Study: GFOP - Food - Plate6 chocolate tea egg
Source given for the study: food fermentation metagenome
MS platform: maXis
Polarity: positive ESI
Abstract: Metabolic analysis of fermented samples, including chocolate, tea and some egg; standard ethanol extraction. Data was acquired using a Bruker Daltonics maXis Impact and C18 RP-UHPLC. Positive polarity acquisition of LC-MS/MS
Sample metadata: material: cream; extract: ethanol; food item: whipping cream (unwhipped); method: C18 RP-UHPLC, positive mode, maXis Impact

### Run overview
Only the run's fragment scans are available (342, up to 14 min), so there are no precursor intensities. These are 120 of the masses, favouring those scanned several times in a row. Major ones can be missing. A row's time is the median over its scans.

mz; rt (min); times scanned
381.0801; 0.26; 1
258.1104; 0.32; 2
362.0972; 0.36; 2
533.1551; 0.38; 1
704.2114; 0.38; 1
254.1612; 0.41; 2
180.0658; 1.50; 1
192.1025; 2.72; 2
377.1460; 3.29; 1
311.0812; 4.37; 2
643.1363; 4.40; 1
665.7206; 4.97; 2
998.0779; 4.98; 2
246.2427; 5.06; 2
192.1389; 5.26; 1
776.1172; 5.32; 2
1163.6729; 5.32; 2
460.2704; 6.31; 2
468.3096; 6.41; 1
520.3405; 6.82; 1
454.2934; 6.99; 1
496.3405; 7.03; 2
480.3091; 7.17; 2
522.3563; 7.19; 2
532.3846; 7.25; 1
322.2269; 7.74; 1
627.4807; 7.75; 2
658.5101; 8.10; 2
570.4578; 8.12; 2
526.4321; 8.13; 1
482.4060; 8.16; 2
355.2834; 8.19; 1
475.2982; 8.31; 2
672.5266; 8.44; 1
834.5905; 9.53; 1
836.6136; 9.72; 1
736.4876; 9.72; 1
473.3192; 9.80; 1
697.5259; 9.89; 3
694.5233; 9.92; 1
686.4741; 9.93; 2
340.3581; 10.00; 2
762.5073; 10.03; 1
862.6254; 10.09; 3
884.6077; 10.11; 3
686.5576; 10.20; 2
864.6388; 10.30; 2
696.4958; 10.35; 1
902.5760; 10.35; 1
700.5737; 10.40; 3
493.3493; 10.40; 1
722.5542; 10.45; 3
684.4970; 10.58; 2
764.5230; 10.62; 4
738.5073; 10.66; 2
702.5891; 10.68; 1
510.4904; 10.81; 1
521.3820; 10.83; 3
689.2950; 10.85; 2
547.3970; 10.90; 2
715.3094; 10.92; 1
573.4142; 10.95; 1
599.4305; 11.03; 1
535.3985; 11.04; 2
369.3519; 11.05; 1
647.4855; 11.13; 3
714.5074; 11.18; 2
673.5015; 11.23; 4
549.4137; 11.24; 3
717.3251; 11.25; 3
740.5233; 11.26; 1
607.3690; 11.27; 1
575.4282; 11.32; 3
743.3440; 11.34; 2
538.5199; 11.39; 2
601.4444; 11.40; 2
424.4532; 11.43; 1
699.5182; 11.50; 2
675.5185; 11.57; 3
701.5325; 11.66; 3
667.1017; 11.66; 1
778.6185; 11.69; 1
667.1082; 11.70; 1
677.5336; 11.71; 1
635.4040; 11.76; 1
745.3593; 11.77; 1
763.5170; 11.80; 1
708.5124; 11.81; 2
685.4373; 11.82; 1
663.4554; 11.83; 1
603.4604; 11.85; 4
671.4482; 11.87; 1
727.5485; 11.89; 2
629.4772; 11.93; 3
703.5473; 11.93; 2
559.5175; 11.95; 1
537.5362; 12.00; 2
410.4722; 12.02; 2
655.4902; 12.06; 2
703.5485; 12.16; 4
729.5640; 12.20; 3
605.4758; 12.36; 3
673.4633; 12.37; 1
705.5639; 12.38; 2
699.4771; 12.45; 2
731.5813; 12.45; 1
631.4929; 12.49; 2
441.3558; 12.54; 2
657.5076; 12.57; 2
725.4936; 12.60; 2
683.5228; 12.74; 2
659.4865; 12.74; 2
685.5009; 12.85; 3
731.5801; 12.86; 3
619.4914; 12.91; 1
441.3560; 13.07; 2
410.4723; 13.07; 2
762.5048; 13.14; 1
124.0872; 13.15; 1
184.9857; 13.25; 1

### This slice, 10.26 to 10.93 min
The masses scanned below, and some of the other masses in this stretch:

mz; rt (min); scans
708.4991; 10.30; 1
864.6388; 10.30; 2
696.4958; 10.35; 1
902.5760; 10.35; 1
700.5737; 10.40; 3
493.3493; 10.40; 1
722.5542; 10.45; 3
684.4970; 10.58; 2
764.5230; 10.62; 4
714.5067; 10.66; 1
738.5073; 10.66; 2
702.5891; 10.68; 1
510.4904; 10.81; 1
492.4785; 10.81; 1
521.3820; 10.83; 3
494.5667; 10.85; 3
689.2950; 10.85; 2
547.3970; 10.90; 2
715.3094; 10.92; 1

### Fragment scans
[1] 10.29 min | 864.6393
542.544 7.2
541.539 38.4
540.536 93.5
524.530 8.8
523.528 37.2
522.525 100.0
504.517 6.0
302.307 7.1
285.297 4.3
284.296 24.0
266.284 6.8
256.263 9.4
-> A weak lead: Hex2Cer 34:0;O2, C46H89NO13, [M+H]+.
Peak formulas, by exact mass:
256.263 C16H34NO+
266.284 C18H36N+
284.296 C18H38NO+
522.525 C34H68NO2+
540.536 C34H70NO3+

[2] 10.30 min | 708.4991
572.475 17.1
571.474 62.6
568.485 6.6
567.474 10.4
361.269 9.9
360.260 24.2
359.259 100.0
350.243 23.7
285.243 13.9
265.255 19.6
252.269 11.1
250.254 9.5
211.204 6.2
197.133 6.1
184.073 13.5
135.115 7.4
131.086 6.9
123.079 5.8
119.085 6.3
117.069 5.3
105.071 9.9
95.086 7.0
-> Composition C40H71NO7P+; not identified further.
Peak formulas, by exact mass:
95.086 C7H11+
105.071 C8H9+
119.085 C9H11+
131.086 C10H11+
184.073 C5H15NO4P+
197.133 C15H17+
252.269 C17H34N+
285.243 C17H33O3+
359.259 C23H35O3+
568.485 C34H67NO3P+ loss of C6H4O4
571.474 C37H63O4+ loss of C3H8NO3P

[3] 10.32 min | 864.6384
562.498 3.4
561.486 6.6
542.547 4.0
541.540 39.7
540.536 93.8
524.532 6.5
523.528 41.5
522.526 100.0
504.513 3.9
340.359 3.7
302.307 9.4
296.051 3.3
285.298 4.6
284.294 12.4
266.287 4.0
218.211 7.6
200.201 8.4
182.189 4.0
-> A weak lead: Hex2Cer 34:0;O2, C46H89NO13, [M+H]+.
Peak formulas, by exact mass:
200.201 C12H26NO+
218.211 C12H28NO2+
302.307 C18H40NO2+
522.526 C34H68NO2+
540.536 C34H70NO3+

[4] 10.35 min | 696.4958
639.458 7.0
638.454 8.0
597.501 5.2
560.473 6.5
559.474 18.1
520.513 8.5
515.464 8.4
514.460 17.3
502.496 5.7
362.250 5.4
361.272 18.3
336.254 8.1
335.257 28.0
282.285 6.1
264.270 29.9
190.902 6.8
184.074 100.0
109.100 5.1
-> Formula only (level 4): ion C39H71NO7P+; adduct uncertain.
Peak formulas, by exact mass:
184.074 C5H15NO4P+
264.270 C18H34N+
336.254 C20H34NO3+
362.250 C25H32NO+
559.474 C36H63O4+ loss of C3H8NO3P
597.501 C36H70O4P+ loss of C3HNO3
638.454 C36H65NO6P+ loss of C3H6O

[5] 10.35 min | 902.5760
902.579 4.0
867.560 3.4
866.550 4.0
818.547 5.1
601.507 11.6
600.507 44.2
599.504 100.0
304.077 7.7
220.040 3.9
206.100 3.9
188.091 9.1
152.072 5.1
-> Composition C47H85NO13P+; not identified further. Class: Glycerophospholipids.
Peak formulas, by exact mass:
188.091 C8H14NO4+
599.504 C39H67O4+
902.579 precursor

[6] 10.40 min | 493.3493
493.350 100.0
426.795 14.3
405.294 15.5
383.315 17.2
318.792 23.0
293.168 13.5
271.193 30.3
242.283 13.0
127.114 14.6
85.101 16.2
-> Tentative composition C27H50NaO6+. A better scan would help confirm this.

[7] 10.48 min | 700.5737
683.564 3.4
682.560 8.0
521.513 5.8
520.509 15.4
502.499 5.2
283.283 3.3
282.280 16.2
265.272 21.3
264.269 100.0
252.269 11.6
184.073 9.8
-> hexosylceramide; HexCer 18:1;O2/16:0; C40H77NO8; [M+H]+. Double-bond positions are not determined.
Peak formulas, by exact mass:
252.269 C17H34N+
264.269 C18H34N+
282.280 C18H36NO+
502.499 C34H64NO+ loss of C6H14O7
520.509 C34H66NO2+ loss of C6H12O6

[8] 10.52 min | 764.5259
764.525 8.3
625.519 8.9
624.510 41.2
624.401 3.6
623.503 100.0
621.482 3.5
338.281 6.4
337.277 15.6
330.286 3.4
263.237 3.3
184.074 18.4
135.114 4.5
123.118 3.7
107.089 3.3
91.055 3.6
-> Composition C43H75NO8P+; not identified further.

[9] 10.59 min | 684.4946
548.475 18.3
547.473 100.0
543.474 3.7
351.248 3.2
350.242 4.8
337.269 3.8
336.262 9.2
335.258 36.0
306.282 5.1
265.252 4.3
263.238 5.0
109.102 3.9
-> Candidate ion formulas, none certain: C40H66N3O6+ 0.12. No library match.

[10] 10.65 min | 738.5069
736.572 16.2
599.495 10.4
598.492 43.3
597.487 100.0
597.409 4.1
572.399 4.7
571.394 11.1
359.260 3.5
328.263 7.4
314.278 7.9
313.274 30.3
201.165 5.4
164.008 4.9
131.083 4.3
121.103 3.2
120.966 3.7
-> Lipid: PE 36:5 (C41H72NO8P, [M+H]+). Sum composition; the individual chains are not resolved.
Peak formulas, by exact mass:
201.165 C15H21+
313.274 C19H37O3+

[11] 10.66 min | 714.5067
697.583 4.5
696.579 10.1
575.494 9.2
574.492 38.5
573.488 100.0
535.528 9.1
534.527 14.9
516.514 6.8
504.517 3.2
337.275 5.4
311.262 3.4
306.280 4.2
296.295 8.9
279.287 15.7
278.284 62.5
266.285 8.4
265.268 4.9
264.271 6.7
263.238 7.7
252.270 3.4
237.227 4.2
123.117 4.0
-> PE 34:3, C39H72NO8P, [M+H]+; phosphatidylethanolamine by its class-specific fragments. Sum composition; the individual chains are not resolved.
Peak formulas, by exact mass:
123.117 C9H15+
263.238 C18H31O+
266.285 C18H36N+
278.284 C19H36N+
296.295 C19H38NO+
306.280 C20H36NO+
337.275 C21H37O3+
516.514 C35H66NO+ loss of C4H7O7P
534.527 C35H68NO2+ loss of C4H5O6P
573.488 C37H65O4+ loss of C2H8NO4P

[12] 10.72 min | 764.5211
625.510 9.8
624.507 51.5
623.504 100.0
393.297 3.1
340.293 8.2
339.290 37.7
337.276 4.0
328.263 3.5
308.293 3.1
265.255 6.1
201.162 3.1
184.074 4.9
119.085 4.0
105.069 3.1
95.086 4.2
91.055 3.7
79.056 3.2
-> Fragments are those of a phosphatidylethanolamine. Mass fits PE 38:6, C43H74NO8P, as [M+H]+. Sum composition; the individual chains are not resolved.
Peak formulas, by exact mass:
95.086 C7H11+
119.085 C9H11+
339.290 C21H39O3+
623.504 C41H67O4+ loss of C2H8NO4P

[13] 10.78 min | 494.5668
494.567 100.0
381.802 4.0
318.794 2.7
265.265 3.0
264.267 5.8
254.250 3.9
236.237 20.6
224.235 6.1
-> Tentative composition C34H72N+.

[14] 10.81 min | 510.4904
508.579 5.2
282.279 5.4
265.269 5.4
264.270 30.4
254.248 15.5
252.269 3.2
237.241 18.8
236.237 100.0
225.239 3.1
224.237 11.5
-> Cer 32:1;O2, C32H63NO3, [M+H]+; ceramide by its class-specific fragments. Sum composition; the individual chains are not resolved.
Peak formulas, by exact mass:
224.237 C15H30N+
236.237 C16H30N+
254.248 C16H32NO+
264.270 C18H34N+
282.279 C18H36NO+

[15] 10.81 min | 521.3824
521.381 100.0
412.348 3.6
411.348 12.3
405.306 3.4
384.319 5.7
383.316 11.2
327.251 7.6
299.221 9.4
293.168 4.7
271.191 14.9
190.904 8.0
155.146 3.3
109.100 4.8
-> Tentative composition C29H54NaO6+.
Peak formulas, by exact mass:
109.100 C8H13+
271.191 C15H27O4+
299.221 C15H32NaO4+
327.251 C17H36NaO4+ loss of C12H18O2
383.316 C23H43O4+ loss of C6H11NaO2
411.348 C25H47O4+ loss of C4H7NaO2
521.381 precursor

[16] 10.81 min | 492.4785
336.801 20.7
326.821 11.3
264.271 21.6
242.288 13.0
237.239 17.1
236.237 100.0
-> Appears at about the same time as scan 14, and the two masses fit one molecule, C32H63NO3, as [M+H]+ there and [M+H-H2O]+ here. A weak lead: Cer 32:1;O2, C32H63NO3, [M+H-H2O]+.
Peak formulas, by exact mass:
236.237 C16H30N+

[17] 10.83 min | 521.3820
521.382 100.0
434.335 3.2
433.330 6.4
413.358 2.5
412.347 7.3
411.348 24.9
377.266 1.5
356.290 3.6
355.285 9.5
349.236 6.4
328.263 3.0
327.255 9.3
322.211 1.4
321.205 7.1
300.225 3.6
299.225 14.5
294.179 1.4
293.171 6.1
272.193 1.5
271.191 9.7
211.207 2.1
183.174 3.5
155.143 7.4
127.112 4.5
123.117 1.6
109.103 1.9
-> C29H54NaO6+; most likely C29H54O6 as [M+Na]+. No structure assigned.
Peak formulas, by exact mass:
123.117 C9H15+
127.112 C8H15O+
155.143 C10H19O+
183.174 C12H23O+
271.191 C15H27O4+
321.205 C17H30NaO4+
349.236 C19H34NaO4+ loss of C10H20O2
355.285 C21H39O4+ loss of C8H15NaO2
377.266 C21H38NaO4+ loss of C8H16O2
411.348 C25H47O4+ loss of C4H7NaO2
433.330 C25H46NaO4+ loss of C4H8O2
521.382 precursor

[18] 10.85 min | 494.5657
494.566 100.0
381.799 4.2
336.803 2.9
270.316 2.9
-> Tentative composition C34H72N+.

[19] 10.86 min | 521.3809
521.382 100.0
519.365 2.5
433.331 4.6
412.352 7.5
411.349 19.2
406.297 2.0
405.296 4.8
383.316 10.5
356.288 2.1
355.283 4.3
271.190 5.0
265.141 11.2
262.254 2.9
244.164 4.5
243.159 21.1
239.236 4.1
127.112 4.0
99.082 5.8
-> Tentative composition C29H54NaO6+.

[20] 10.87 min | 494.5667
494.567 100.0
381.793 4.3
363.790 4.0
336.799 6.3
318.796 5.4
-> Reads as inorganic or metal-containing ion.

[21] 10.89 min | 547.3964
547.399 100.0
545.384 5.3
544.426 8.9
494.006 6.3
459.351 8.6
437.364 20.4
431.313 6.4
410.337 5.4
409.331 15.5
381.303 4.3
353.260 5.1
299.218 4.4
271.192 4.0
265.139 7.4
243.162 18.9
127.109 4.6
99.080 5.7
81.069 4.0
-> Composition C31H56NaO6+; not identified further. A better scan would help confirm this.

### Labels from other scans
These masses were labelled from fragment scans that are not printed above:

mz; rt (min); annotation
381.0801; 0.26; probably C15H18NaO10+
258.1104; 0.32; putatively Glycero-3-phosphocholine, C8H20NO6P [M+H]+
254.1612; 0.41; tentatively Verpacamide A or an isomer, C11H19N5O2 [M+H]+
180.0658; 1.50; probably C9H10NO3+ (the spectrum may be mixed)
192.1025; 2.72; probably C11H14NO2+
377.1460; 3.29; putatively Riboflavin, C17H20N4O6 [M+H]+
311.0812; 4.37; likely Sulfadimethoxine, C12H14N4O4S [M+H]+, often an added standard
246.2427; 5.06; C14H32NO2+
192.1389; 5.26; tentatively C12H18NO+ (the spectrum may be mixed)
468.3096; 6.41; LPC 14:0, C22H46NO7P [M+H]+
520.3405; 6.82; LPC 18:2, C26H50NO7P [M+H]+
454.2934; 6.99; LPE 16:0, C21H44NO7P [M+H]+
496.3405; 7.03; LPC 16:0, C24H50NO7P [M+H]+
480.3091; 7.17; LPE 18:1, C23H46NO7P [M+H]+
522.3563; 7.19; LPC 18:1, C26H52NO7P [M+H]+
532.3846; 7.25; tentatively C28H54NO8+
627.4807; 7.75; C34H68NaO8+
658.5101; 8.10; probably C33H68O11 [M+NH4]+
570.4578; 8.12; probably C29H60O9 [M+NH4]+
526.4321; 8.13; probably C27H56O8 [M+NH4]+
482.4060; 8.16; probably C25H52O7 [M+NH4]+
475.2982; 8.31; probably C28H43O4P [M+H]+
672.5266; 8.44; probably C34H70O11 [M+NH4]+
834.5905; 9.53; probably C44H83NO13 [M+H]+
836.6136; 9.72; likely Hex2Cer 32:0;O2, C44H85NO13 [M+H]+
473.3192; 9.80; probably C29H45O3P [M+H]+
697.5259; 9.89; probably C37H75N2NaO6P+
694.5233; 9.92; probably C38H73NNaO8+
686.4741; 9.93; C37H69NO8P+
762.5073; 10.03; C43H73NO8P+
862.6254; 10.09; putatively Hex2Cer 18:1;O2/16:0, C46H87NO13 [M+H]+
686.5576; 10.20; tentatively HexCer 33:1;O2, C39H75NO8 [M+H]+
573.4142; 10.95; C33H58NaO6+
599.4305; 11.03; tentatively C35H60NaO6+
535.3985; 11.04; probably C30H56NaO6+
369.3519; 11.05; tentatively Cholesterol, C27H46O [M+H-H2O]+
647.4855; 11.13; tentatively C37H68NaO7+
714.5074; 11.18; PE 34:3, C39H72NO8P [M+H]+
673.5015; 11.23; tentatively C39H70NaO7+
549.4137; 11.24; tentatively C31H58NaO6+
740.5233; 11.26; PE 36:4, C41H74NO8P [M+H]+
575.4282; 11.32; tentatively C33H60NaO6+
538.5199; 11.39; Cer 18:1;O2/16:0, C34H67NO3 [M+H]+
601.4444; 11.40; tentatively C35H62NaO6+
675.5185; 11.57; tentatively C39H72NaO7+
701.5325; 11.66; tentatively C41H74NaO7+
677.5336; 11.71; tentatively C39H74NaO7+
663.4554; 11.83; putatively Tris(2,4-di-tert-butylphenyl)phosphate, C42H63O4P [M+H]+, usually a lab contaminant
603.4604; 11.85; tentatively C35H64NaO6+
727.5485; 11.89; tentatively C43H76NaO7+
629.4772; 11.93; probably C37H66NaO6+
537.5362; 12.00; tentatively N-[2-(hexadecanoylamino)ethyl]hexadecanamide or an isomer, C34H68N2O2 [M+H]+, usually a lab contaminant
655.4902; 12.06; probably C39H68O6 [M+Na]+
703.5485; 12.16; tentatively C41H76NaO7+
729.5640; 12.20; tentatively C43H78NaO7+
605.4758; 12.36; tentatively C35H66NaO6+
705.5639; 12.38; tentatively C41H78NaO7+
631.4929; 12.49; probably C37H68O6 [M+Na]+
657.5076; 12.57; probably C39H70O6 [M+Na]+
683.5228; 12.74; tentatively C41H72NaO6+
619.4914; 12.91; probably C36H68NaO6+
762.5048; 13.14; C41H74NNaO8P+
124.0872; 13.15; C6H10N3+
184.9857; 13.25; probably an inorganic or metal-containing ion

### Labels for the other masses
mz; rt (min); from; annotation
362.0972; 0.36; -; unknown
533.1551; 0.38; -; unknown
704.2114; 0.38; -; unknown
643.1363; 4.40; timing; probably [2M+Na]+ of the molecule that gives 311.0812 (likely Sulfadimethoxine), often an added standard
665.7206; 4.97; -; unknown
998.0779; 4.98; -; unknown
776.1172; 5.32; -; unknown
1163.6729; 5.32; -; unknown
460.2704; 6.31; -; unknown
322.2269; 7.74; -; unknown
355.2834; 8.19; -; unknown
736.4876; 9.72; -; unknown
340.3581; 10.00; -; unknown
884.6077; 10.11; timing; probably [M+Na]+ of the molecule that gives 862.6254 (putatively Hex2Cer 18:1;O2/16:0)
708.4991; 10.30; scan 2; C40H71NO7P+
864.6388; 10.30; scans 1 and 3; tentatively Hex2Cer 34:0;O2, C46H89NO13 [M+H]+
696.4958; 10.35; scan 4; C39H71NO7P+
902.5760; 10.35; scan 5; C47H85NO13P+
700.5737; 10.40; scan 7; HexCer 18:1;O2/16:0, C40H77NO8 [M+H]+
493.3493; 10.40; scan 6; tentatively C27H50NaO6+
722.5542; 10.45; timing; probably [M+Na]+ of the molecule that gives 700.5737 (HexCer 18:1;O2/16:0)
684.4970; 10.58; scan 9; unknown
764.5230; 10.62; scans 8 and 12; PE 38:6, C43H74NO8P [M+H]+
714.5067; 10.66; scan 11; PE 34:3, C39H72NO8P [M+H]+
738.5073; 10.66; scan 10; PE 36:5, C41H72NO8P [M+H]+
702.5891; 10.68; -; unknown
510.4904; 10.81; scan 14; Cer 32:1;O2, C32H63NO3 [M+H]+
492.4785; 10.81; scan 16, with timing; probably [M+H-H2O]+ of the molecule that gives 510.4904 (Cer 32:1;O2)
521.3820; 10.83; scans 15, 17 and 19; probably C29H54O6 [M+Na]+
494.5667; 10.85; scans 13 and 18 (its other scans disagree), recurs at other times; tentatively C34H72N+ (perhaps background, or a peak's tail)
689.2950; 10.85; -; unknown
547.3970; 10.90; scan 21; probably C31H56NaO6+
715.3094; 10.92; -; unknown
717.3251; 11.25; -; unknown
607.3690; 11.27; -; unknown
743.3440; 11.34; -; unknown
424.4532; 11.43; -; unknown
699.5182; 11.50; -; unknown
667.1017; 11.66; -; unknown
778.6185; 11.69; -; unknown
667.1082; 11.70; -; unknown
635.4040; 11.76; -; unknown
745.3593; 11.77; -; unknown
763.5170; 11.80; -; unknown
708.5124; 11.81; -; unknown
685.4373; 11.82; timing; probably [M+Na]+ of the molecule that gives 663.4554 (putatively Tris(2,4-di-tert-butylphenyl)phosphate), usually a lab contaminant
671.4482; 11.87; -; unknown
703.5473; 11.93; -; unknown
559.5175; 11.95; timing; probably [M+Na]+ of the molecule that gives 537.5362 (tentatively N-[2-(hexadecanoylamino)ethyl]hexadecanamide or an isomer), usually a lab contaminant
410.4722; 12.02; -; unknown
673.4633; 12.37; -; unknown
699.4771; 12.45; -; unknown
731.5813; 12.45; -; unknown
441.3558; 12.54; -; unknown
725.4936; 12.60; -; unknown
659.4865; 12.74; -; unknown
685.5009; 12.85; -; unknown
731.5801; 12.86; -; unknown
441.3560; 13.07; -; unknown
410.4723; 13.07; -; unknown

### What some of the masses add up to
- At 4.37 min, 2 masses probably come from one molecule, likely Sulfadimethoxine (C12H14N4O4S), often an added standard: 311.0812 [M+H]+ and 643.1363 [2M+Na]+.
- At 10.09 min, 2 masses probably come from one molecule, putatively Hex2Cer 18:1;O2/16:0 (C46H87NO13): 862.6254 [M+H]+ and 884.6077 [M+Na]+.
- At 10.40 min, 2 masses probably come from one molecule, HexCer 18:1;O2/16:0 (C40H77NO8): 700.5737 [M+H]+ and 722.5542 [M+Na]+.
- At 10.81 min, 2 masses probably come from one molecule, Cer 32:1;O2 (C32H63NO3): 510.4904 [M+H]+ and 492.4785 [M+H-H2O]+.
- At 11.83 min, 2 masses probably come from one molecule, putatively Tris(2,4-di-tert-butylphenyl)phosphate (C42H63O4P), usually a lab contaminant: 663.4554 [M+H]+ and 685.4373 [M+Na]+.
- At 12.00 min, 2 masses probably come from one molecule, tentatively N-[2-(hexadecanoylamino)ethyl]hexadecanamide or an isomer (C34H68N2O2), usually a lab contaminant: 537.5362 [M+H]+ and 559.5175 [M+Na]+.